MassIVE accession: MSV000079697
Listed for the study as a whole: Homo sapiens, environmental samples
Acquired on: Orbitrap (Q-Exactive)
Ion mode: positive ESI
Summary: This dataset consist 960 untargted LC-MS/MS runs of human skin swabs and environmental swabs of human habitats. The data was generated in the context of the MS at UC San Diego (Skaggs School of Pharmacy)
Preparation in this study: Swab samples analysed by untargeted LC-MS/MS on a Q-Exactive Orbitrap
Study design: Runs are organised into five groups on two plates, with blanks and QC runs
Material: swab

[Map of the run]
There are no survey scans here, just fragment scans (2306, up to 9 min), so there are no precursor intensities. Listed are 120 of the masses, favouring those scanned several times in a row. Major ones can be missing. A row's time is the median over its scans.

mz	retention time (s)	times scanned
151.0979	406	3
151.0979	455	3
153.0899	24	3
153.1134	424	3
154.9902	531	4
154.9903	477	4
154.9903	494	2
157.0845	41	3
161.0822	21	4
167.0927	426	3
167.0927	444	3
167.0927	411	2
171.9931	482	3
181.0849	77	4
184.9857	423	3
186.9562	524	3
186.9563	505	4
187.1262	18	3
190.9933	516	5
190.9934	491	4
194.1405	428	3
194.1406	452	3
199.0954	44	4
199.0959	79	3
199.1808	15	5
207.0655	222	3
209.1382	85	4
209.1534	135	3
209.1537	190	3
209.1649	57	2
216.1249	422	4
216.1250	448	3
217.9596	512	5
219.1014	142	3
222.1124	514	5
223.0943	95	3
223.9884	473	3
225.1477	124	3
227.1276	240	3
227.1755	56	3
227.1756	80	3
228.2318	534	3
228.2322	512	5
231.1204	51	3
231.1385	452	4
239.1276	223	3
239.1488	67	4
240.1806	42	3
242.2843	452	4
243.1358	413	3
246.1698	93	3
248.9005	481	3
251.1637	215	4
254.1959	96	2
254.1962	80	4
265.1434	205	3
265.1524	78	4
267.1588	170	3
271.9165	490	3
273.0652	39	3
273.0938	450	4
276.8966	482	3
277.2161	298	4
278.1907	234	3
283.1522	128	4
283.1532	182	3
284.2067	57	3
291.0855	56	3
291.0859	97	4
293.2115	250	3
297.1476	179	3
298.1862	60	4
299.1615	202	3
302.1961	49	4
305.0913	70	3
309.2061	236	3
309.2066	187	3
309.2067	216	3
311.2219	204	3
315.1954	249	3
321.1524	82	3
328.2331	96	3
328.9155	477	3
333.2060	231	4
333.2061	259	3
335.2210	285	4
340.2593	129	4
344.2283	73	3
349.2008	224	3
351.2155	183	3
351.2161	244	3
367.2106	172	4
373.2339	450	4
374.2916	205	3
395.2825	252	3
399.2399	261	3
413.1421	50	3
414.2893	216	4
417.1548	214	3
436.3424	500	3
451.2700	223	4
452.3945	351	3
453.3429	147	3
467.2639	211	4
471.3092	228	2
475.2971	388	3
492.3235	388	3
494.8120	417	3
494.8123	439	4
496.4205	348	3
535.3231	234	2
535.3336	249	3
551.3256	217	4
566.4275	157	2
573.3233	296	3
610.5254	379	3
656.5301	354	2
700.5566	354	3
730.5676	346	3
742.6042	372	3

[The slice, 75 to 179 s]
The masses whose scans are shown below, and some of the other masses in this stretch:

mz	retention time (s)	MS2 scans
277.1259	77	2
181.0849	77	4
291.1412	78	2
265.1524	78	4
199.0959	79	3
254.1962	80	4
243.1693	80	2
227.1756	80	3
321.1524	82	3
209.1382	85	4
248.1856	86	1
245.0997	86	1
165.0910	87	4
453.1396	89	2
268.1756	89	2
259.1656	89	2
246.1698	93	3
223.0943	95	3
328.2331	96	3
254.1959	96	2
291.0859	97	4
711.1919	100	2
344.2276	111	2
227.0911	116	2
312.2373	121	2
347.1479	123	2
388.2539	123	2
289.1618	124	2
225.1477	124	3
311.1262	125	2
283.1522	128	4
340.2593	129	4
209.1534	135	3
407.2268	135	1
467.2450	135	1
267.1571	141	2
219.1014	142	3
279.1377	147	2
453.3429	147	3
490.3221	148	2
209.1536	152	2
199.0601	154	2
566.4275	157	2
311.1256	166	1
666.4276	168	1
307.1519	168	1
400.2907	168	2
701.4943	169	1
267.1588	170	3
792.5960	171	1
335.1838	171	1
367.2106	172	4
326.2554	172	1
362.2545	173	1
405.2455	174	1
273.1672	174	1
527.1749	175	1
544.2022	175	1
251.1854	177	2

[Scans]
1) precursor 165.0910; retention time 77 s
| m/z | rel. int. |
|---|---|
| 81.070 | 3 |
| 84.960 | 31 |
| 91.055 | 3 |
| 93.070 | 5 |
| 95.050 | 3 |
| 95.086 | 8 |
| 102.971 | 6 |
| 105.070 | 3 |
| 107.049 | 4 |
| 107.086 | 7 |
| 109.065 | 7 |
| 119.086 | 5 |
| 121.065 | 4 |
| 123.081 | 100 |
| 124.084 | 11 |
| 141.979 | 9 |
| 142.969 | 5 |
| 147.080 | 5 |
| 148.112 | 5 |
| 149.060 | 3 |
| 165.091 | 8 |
Likely formula C10H12O2 ([M+H]+, ion C10H13O2+).
Peaks: 165.091 = C10H13O2+ (precursor); 147.080 = C10H11O+ loss of H2O; 123.081 = C8H11O+ loss of C2H2O; 121.065 = C8H9O+ loss of C2H4O; 119.086 = C9H11+ loss of CH2O2; 109.065 = C7H9O+ loss of C3H4O; 107.086 = C8H11+ loss of C2H2O2; 95.086 = C7H11+ loss of C3H2O2; 93.070 = C7H9+ loss of C3H4O2

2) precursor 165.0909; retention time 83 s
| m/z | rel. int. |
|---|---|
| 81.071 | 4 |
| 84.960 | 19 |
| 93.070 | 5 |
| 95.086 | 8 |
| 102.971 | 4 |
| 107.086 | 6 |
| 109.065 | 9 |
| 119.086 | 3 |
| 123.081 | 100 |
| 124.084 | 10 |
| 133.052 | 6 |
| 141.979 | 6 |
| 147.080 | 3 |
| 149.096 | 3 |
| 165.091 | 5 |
Likely formula C10H12O2 ([M+H]+, ion C10H13O2+).
Peaks: 165.091 = C10H13O2+ (precursor); 123.081 = C8H11O+ loss of C2H2O; 109.065 = C7H9O+ loss of C3H4O; 107.086 = C8H11+ loss of C2H2O2; 95.086 = C7H11+ loss of C3H2O2; 93.070 = C7H9+ loss of C3H4O2

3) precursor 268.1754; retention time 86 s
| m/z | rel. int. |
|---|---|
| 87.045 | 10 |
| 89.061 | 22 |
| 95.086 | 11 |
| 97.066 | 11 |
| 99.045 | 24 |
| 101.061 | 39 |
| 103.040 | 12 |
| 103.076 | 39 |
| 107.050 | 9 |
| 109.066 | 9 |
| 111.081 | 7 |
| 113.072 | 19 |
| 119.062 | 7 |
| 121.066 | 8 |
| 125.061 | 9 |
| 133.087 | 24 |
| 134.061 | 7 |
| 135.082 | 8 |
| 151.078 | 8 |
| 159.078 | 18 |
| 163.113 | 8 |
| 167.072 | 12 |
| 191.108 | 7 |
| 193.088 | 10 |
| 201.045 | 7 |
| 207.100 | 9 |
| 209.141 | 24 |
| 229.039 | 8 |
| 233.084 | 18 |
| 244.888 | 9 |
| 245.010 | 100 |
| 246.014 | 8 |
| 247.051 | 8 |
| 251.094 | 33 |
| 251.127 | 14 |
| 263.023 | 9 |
Tentative composition C11H26NO6+. A better scan would help confirm this.

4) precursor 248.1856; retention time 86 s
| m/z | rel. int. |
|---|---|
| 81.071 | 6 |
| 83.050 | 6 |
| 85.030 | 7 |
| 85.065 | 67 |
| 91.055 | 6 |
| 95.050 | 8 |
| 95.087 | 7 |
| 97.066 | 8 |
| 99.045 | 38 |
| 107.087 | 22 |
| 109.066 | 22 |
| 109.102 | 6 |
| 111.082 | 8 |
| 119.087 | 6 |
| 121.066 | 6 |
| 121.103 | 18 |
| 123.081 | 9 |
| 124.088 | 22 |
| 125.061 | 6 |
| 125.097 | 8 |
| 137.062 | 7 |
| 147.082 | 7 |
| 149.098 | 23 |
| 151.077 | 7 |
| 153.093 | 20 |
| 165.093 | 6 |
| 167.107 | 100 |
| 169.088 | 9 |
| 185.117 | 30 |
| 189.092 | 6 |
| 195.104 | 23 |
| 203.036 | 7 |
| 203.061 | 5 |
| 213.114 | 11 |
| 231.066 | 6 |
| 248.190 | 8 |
Likely formula C12H22O4 ([M+NH4]+, ion C12H26NO4+).
Peaks: 185.117 = C10H17O3+; 167.107 = C10H15O2+; 125.097 = C8H13O+; 123.081 = C8H11O+; 121.066 = C8H9O+; 109.102 = C8H13+; 99.045 = C5H7O2+; 97.066 = C6H9O+; 91.055 = C7H7+; 85.065 = C5H9O+; 83.050 = C5H7O+; 81.071 = C6H9+

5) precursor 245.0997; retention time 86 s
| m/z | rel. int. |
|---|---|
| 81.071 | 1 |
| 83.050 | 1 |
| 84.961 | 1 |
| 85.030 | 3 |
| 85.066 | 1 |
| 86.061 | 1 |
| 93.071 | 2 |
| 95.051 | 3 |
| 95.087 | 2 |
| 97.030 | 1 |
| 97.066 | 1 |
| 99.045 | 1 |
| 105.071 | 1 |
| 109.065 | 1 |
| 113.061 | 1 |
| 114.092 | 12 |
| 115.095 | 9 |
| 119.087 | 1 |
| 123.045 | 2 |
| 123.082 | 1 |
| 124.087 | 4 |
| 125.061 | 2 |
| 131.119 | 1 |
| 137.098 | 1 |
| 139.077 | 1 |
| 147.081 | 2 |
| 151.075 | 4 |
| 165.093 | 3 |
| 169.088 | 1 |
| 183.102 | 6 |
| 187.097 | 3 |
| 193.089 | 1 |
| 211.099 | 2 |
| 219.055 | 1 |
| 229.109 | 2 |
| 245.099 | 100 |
Small ions: 114.092 C6H12NO+, 109.065 C7H9O+.

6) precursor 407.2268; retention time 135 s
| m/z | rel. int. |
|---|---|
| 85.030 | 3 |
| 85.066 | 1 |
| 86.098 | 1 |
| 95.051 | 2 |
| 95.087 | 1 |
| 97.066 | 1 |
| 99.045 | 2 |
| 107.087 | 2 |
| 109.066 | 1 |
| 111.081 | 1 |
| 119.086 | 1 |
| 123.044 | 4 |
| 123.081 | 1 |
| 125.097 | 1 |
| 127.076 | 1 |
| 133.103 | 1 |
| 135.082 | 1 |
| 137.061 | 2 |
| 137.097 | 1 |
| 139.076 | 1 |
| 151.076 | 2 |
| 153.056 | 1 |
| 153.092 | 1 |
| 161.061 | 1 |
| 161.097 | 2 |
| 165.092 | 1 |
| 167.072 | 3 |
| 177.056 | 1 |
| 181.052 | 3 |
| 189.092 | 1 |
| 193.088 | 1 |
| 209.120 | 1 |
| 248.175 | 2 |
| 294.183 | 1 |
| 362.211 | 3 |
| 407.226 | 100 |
Tentative composition C18H32N4NaO5+. The call may need more than this one scan.
Peaks: 407.226 = C18H32N4NaO5+ (precursor); 209.120 = C15H15N+•; 193.088 = C14H11N+•; 189.092 = C12H13O2+; 167.072 = C12H9N+•; 161.097 = C11H13O+; 153.092 = C9H13O2+; 151.076 = C9H11O2+; 139.076 = C8H11O2+; 127.076 = C7H11O2+; 123.081 = C8H11O+; 123.044 = C7H7O2+; 119.086 = C9H11+; 111.081 = C7H11O+; 97.066 = C6H9O+

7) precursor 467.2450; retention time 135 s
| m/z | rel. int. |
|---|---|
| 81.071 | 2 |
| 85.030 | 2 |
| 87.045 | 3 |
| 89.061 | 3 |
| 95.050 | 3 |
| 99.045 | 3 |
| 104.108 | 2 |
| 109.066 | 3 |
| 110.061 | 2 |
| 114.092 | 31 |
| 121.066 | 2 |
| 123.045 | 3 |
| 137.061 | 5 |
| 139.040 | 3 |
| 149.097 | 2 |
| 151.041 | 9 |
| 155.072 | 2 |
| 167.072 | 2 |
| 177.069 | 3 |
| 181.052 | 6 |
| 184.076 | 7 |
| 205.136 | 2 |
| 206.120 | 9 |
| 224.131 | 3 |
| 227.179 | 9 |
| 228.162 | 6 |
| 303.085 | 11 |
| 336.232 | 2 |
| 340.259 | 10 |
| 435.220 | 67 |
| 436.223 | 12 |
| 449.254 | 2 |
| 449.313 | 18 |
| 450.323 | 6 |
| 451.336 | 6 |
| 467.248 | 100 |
Tentative composition C19H40NaO11+. Another ion of the same compound would help confirm this.

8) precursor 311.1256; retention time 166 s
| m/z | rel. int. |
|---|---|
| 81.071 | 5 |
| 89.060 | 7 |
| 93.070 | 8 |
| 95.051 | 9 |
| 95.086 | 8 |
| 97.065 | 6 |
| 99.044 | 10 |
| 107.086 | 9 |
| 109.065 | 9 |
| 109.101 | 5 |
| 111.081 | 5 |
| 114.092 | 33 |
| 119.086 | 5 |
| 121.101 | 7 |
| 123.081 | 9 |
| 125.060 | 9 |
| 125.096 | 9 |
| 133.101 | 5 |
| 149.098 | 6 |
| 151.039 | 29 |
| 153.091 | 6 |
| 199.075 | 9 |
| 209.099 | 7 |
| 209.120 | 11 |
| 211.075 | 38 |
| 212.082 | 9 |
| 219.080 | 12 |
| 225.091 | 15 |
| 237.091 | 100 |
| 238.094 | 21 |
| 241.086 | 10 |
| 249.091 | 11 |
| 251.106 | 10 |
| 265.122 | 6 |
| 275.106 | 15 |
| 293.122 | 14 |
Tentative composition C19H19O4+. A better scan would help confirm this.
Possible structures for C19H18O4 [M+H]+ (probability): O=C1CCc2ccc(O)c(c2)-c2cc(ccc2O)CCC2OC12, p=0.10; O=C1C=CCCc2ccc(O)c(c2)-c2cc(ccc2O)CC1O, p=0.04; none of these, p=0.86
Peaks: 275.106 = C19H15O2+ loss of 2 H2O; 265.122 = C18H17O2+ loss of CH2O2; 251.106 = C17H15O2+ loss of C2H4O2; 249.091 = C17H13O2+ loss of C2H6O2; 241.086 = C15H13O3+ loss of C4H6O; 237.091 = C16H13O2+ loss of C3H6O2; 225.091 = C15H13O2+ loss of C4H6O2; 219.080 = C16H11O+ loss of C3H8O3; 211.075 = C14H11O2+; 199.075 = C13H11O2+; 153.091 = C9H13O2+; 151.039 = C8H7O3+; 125.096 = C8H13O+; 125.060 = C7H9O2+; 123.081 = C8H11O+; 121.101 = C9H13+; 119.086 = C9H11+; 111.081 = C7H11O+; 109.101 = C8H13+; 109.065 = C7H9O+; 107.086 = C8H11+; 99.044 = C5H7O2+; 97.065 = C6H9O+; 95.086 = C7H11+; 93.070 = C7H9+

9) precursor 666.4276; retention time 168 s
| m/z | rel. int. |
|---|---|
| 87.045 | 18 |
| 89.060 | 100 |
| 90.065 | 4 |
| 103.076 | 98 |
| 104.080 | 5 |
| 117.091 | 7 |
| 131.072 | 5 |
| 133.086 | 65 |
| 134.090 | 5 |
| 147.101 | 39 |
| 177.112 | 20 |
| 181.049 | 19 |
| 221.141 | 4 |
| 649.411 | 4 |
[M+NH4]+ of C29H60O15, probably COCCOCCOCCOCCOCCOCCOCCOCCOCCOCCOCCOCCOCCOCCO. Likely class: Organooxygen compounds.
Possible structures for C29H60O15 [M+NH4]+ (probability): COCCOCCOCCOCCOCCOCCOCCOCCOCCOCCOCCOCCOCCOCCO, p=0.72; none of these, p=0.28
Peaks: 181.049 = C9H9O4+; 177.112 = C8H17O4+; 147.101 = C7H15O3+ (piece *CCOCCOCCOC); 117.091 = C6H13O2+; 103.076 = C5H11O2+ (piece *CCOCCOC); 89.060 = C4H9O2+; 87.045 = C4H7O2+

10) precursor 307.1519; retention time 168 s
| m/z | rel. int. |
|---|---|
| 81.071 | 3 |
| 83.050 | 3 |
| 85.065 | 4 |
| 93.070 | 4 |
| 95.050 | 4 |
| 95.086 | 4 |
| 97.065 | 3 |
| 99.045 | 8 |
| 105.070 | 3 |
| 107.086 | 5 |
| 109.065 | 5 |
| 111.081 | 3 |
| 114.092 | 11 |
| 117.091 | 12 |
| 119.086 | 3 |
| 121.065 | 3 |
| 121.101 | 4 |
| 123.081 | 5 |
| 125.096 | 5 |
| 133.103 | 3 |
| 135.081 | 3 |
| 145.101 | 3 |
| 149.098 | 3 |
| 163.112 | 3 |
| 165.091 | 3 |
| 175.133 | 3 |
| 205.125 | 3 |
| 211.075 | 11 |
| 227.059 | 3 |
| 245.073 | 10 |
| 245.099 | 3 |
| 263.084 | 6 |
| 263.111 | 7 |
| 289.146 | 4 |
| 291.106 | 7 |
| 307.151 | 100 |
Likely formula C15H24O5 ([M+Na]+, ion C15H24NaO5+). A better scan would help confirm this.
Peaks: 307.151 = C15H24NaO5+ (precursor); 175.133 = C9H19O3+; 165.091 = C10H13O2+; 163.112 = C11H15O+; 145.101 = C11H13+; 135.081 = C9H11O+; 125.096 = C8H13O+; 123.081 = C8H11O+; 121.101 = C9H13+; 121.065 = C8H9O+; 119.086 = C9H11+; 117.091 = C6H13O2+; 111.081 = C7H11O+; 109.065 = C7H9O+; 107.086 = C8H11+; 105.070 = C8H9+; 99.045 = C5H7O2+; 97.065 = C6H9O+; 95.086 = C7H11+; 95.050 = C6H7O+; 93.070 = C7H9+; 85.065 = C5H9O+; 83.050 = C5H7O+

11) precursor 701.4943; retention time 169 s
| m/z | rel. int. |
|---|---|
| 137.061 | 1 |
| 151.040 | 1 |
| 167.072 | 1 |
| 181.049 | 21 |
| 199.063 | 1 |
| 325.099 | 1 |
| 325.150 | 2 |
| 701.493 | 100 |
[M+Na]+ of C36H66N6O6; best candidate, uncertain: O=C1CCCCCNC(=O)CCCCCNC(=O)CCCCCNC(=O)CCCCCNC(=O)CCCCCNC(=O)CCCCCN1. Another ion of the same compound would help confirm this.

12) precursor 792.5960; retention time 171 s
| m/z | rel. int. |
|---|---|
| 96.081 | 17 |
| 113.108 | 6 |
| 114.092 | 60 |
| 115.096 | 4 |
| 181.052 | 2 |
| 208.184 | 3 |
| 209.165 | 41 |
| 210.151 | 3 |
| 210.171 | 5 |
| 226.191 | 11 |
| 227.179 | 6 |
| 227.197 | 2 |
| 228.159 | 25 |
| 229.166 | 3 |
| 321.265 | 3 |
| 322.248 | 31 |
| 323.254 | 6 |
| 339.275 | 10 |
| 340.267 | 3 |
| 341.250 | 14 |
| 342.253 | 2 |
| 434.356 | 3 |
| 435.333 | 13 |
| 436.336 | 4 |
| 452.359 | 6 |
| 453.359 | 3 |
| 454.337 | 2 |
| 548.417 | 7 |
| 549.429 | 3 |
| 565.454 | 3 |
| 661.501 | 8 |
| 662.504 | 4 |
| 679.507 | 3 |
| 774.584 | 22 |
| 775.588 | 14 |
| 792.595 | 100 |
Precursor loses H2O to 774.584. Small ions: 114.092 C6H12NO+, 113.108 C6H13N2+, 96.081 C6H10N+.

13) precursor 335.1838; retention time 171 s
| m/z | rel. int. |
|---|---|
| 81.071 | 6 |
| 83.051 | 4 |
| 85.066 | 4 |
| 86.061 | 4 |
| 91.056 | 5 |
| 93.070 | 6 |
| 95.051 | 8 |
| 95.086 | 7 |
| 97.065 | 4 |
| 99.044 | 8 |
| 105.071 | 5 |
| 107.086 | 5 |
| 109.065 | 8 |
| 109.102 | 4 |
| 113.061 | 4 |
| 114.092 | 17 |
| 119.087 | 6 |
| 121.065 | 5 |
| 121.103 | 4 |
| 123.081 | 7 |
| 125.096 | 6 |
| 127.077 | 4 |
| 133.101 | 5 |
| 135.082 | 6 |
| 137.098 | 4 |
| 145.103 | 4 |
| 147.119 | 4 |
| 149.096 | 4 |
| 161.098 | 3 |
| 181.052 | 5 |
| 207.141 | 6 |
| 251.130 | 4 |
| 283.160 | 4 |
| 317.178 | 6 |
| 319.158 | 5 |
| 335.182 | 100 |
Tentative composition C17H28NaO5+. A better scan would help confirm this.

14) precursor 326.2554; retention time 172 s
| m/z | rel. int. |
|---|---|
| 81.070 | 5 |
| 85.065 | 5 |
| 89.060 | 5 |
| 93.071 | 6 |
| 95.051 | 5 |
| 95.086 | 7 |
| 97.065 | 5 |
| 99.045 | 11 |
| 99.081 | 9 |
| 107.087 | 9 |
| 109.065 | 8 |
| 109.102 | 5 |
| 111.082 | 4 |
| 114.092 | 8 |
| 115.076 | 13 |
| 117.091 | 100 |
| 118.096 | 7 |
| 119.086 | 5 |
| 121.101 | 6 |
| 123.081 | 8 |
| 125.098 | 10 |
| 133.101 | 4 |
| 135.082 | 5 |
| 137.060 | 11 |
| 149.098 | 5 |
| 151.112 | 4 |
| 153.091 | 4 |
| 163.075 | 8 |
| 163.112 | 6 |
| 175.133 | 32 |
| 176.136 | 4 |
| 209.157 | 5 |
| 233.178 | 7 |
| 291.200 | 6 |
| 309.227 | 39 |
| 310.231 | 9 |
Likely formula C15H32O6 ([M+NH4]+, ion C15H36NO6+).
Possible structures for C15H32O6 [M+NH4]+ (probability): OCCCOCCCOCCCOCCCOCCCO, p=0.24; PPG (5), CC(O)COC(C)COC(C)COC(C)COC(C)CO, p=0.07; none of these, p=0.69
Peaks: 309.227 = C15H33O6+ loss of NH3; 175.133 = C9H19O3+; 163.112 = C11H15O+; 153.091 = C9H13O2+; 137.060 = C8H9O2+; 123.081 = C8H11O+; 121.101 = C9H13+; 119.086 = C9H11+; 117.091 = C6H13O2+; 115.076 = C6H11O2+; 109.102 = C8H13+; 109.065 = C7H9O+; 99.081 = C6H11O+; 99.045 = C5H7O2+; 97.065 = C6H9O+; 95.086 = C7H11+; 89.060 = C4H9O2+; 85.065 = C5H9O+; 81.070 = C6H9+

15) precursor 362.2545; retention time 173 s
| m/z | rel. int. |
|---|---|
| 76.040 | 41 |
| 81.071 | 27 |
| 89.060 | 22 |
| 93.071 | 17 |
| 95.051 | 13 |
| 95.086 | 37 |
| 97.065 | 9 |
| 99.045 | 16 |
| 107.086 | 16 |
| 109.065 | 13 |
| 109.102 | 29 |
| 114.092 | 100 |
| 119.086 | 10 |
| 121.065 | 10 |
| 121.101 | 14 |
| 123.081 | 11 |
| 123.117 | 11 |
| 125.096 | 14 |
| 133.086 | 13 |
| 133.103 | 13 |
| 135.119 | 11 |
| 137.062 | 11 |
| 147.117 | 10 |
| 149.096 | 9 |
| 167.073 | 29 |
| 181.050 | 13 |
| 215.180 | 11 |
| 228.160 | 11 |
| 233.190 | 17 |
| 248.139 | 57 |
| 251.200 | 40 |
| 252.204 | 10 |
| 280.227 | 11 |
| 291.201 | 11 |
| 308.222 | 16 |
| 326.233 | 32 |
Likely formula C18H35NO6 ([M+H]+, ion C18H36NO6+). Likely class: Carboxylic acids and derivatives. A better scan would help confirm this.
Possible structures for C18H35NO6 [M+H]+ (probability): O=C(O)CNC(=O)CCCCCCCC(O)C(O)CCCCCCO (in silico), p=0.15; none of these, p=0.85
Peaks: 326.233 = C18H32NO4+ loss of 2 H2O; 308.222 = C18H30NO3+ loss of 3 H2O; 280.227 = C17H30NO2+; 251.200 = C16H27O2+; 233.190 = C16H25O+; 228.160 = C12H22NO3+; 215.180 = C16H23+; 181.050 = C9H9O4+; 149.096 = C10H13O+; 147.117 = C11H15+; 125.096 = C8H13O+; 123.117 = C9H15+; 123.081 = C8H11O+; 121.101 = C9H13+; 121.065 = C8H9O+; 119.086 = C9H11+; 114.092 = C6H12NO+; 109.102 = C8H13+; 109.065 = C7H9O+; 107.086 = C8H11+; 99.045 = C5H7O2+; 97.065 = C6H9O+; 95.086 = C7H11+; 89.060 = C4H9O2+; 81.071 = C6H9+; 76.040 = C2H6NO2+

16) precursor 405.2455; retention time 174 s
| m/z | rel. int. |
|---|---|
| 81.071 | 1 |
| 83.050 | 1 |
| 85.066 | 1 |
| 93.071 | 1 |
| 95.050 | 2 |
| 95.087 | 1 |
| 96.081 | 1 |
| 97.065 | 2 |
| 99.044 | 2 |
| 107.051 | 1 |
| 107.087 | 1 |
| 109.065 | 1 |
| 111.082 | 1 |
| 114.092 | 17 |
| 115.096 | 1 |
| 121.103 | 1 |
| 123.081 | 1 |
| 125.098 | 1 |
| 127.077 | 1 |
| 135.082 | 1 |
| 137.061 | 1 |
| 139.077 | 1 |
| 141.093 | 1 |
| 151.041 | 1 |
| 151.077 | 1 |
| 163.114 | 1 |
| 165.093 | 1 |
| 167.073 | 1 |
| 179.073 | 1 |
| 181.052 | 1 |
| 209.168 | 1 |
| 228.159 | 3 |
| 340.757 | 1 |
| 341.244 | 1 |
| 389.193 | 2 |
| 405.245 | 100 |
The ion is C18H38NaO8+. Another ion of the same compound would help confirm this.

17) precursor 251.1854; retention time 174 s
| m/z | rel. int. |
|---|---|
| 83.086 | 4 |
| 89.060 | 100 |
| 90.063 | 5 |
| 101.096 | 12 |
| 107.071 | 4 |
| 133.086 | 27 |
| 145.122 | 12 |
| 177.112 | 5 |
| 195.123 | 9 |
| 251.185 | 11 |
[M+H]+ of Tetraethyleneglycol monobutyl ether (C12H26O5); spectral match. CCCCOCCOCCOCCOCCO.
Peaks: 251.185 = C12H27O5+ (precursor); 195.123 = C8H19O5+ (piece *OCCOCCOCCOCCO); 177.112 = C8H17O4+ (piece *CCOCCOCCOCCO); 145.122 = C8H17O2+ (piece *CCOCCOCCCC); 107.071 = C4H11O3+ (piece *OCCOCCO); 101.096 = C6H13O+ (piece *CCOCCCC); 89.060 = C4H9O2+ (piece *CCOCCO); 83.086 = C6H11+

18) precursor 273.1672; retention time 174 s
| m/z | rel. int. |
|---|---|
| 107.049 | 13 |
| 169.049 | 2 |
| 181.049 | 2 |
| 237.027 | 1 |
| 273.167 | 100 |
Comes out with scan 17, and the two masses fit one molecule, C12H26O5, as [M+H]+ there and [M+Na]+ here. [M+Na]+ of C12H26O5, probably Tetraethyleneglycol monobutyl ether, CCCCOCCOCCOCCOCCO. Likely class: Organooxygen compounds. Another ion of the same compound would help confirm this.
Peaks: 273.167 = C12H26NaO5+ (precursor); 107.049 = C7H7O+

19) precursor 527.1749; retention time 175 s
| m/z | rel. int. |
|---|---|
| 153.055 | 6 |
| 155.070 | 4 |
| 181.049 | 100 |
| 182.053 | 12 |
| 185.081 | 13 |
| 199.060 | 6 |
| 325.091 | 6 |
Tentatively COc1cc(C(=O)OCC2OC(Oc3cc(OC)c(OC)c(OC)c3)C(O)C(O)C2O)cc(OC)c1O or a related isomer (C24H30O13, [M+H]+). Likely class: Tannins.
Possible structures for C24H30O13 [M+H]+ (probability): COc1cc(C(=O)OCC2OC(Oc3cc(OC)c(OC)c(OC)c3)C(O)C(O)C2O)cc(OC)c1O, p=0.12; COc1cc(OC)c(OC2OC(COC(=O)c3cc(OC)c(O)c(OC)c3)C(O)C(O)C2O)c(OC)c1 (in silico), p=0.04; none of these, p=0.84
Peaks: 325.091 = C15H17O8+; 199.060 = C9H11O5+; 185.081 = C9H13O4+; 181.049 = C9H9O4+; 155.070 = C8H11O3+; 153.055 = C8H9O3+

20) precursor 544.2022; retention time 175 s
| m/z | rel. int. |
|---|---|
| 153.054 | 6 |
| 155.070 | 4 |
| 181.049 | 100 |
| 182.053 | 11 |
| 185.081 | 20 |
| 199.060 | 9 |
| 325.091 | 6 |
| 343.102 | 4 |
Elutes with scan 19, and the two masses fit one molecule, C24H30O13, as [M+H]+ there and [M+NH4]+ here. Tentatively COc1cc(C(=O)OCC2OC(Oc3cc(OC)c(OC)c(OC)c3)C(O)C(O)C2O)cc(OC)c1O or a related isomer (C24H30O13, [M+NH4]+). Likely class: Tannins.
Possible structures for C24H30O13 [M+NH4]+ (probability): COc1cc(C(=O)OCC2OC(Oc3cc(OC)c(OC)c(OC)c3)C(O)C(O)C2O)cc(OC)c1O, p=0.38; none of these, p=0.62
Peaks: 343.102 = C15H19O9+; 325.091 = C15H17O8+; 199.060 = C9H11O5+; 185.081 = C9H13O4+; 181.049 = C9H9O4+; 155.070 = C8H11O3+; 153.054 = C8H9O3+

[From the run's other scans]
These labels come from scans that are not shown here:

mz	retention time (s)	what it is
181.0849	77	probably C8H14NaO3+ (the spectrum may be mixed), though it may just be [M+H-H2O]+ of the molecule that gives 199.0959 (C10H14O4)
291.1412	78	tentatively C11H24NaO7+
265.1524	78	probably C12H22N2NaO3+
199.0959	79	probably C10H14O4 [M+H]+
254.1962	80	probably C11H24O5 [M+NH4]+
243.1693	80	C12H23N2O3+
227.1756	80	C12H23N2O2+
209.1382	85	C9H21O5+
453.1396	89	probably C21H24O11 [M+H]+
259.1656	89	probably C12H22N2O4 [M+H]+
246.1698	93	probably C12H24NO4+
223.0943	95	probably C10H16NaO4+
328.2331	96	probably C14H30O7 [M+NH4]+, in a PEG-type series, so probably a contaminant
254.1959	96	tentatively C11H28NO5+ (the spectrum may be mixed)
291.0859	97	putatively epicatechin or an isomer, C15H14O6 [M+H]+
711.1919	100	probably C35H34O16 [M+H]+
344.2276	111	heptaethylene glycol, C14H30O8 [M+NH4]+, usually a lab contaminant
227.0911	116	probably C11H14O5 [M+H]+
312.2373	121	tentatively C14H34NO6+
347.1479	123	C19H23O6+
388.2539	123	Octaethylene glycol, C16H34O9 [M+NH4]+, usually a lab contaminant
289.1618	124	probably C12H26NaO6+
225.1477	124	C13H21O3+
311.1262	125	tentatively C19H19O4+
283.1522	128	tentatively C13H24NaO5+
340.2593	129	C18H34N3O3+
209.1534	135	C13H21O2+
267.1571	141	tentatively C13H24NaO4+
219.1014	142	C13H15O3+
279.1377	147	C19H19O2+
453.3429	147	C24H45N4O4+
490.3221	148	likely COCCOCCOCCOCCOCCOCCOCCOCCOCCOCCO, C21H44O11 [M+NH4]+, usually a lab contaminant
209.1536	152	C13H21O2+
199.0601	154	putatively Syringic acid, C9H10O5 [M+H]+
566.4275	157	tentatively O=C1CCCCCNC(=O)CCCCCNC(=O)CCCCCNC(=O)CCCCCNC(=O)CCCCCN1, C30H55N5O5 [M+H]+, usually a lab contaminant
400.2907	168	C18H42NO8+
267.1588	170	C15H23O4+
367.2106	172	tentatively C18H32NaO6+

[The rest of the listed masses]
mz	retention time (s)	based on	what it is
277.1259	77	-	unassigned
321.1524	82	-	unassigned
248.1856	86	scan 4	probably C12H22O4 [M+NH4]+
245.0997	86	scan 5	unassigned
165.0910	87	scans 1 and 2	probably C10H12O2 [M+H]+
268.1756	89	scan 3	tentatively C11H26NO6+
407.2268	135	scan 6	tentatively C18H32N4NaO5+
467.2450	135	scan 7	tentatively C19H40NaO11+
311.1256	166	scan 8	tentatively C19H19O4+
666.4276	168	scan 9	likely COCCOCCOCCOCCOCCOCCOCCOCCOCCOCCOCCOCCOCCOCCO, C29H60O15 [M+NH4]+, usually a lab contaminant
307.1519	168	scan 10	probably C15H24O5 [M+Na]+
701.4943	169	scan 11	tentatively O=C1CCCCCNC(=O)CCCCCNC(=O)CCCCCNC(=O)CCCCCNC(=O)CCCCCNC(=O)CCCCCN1, C36H66N6O6 [M+Na]+, usually a lab contaminant
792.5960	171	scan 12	unassigned
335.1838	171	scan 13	tentatively C17H28NaO5+
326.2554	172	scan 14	probably C15H32O6 [M+NH4]+
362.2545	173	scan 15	probably C18H35NO6 [M+H]+
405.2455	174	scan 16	probably C18H38NaO8+
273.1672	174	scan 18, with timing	probably [M+Na]+ of the molecule that gives 251.1854 (putatively Tetraethyleneglycol monobutyl ether), usually a lab contaminant
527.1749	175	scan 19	tentatively COc1cc(C(=O)OCC2OC(Oc3cc(OC)c(OC)c(OC)c3)C(O)C(O)C2O)cc(OC)c1O or an isomer, C24H30O13 [M+H]+
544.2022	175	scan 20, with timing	probably [M+NH4]+ of the molecule that gives 527.1749 (C24H30O13)
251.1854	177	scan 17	putatively Tetraethyleneglycol monobutyl ether, C12H26O5 [M+H]+, usually a lab contaminant

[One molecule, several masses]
- At 175 s, 2 masses probably come from one molecule, tentatively COc1cc(C(=O)OCC2OC(Oc3cc(OC)c(OC)c(OC)c3)C(O)C(O)C2O)cc(OC)c1O or an isomer (C24H30O13): 527.1749 [M+H]+ and 544.2022 [M+NH4]+.
- At 177 s, 2 masses probably come from one molecule, putatively Tetraethyleneglycol monobutyl ether (C12H26O5), usually a lab contaminant: 251.1854 [M+H]+ and 273.1672 [M+Na]+.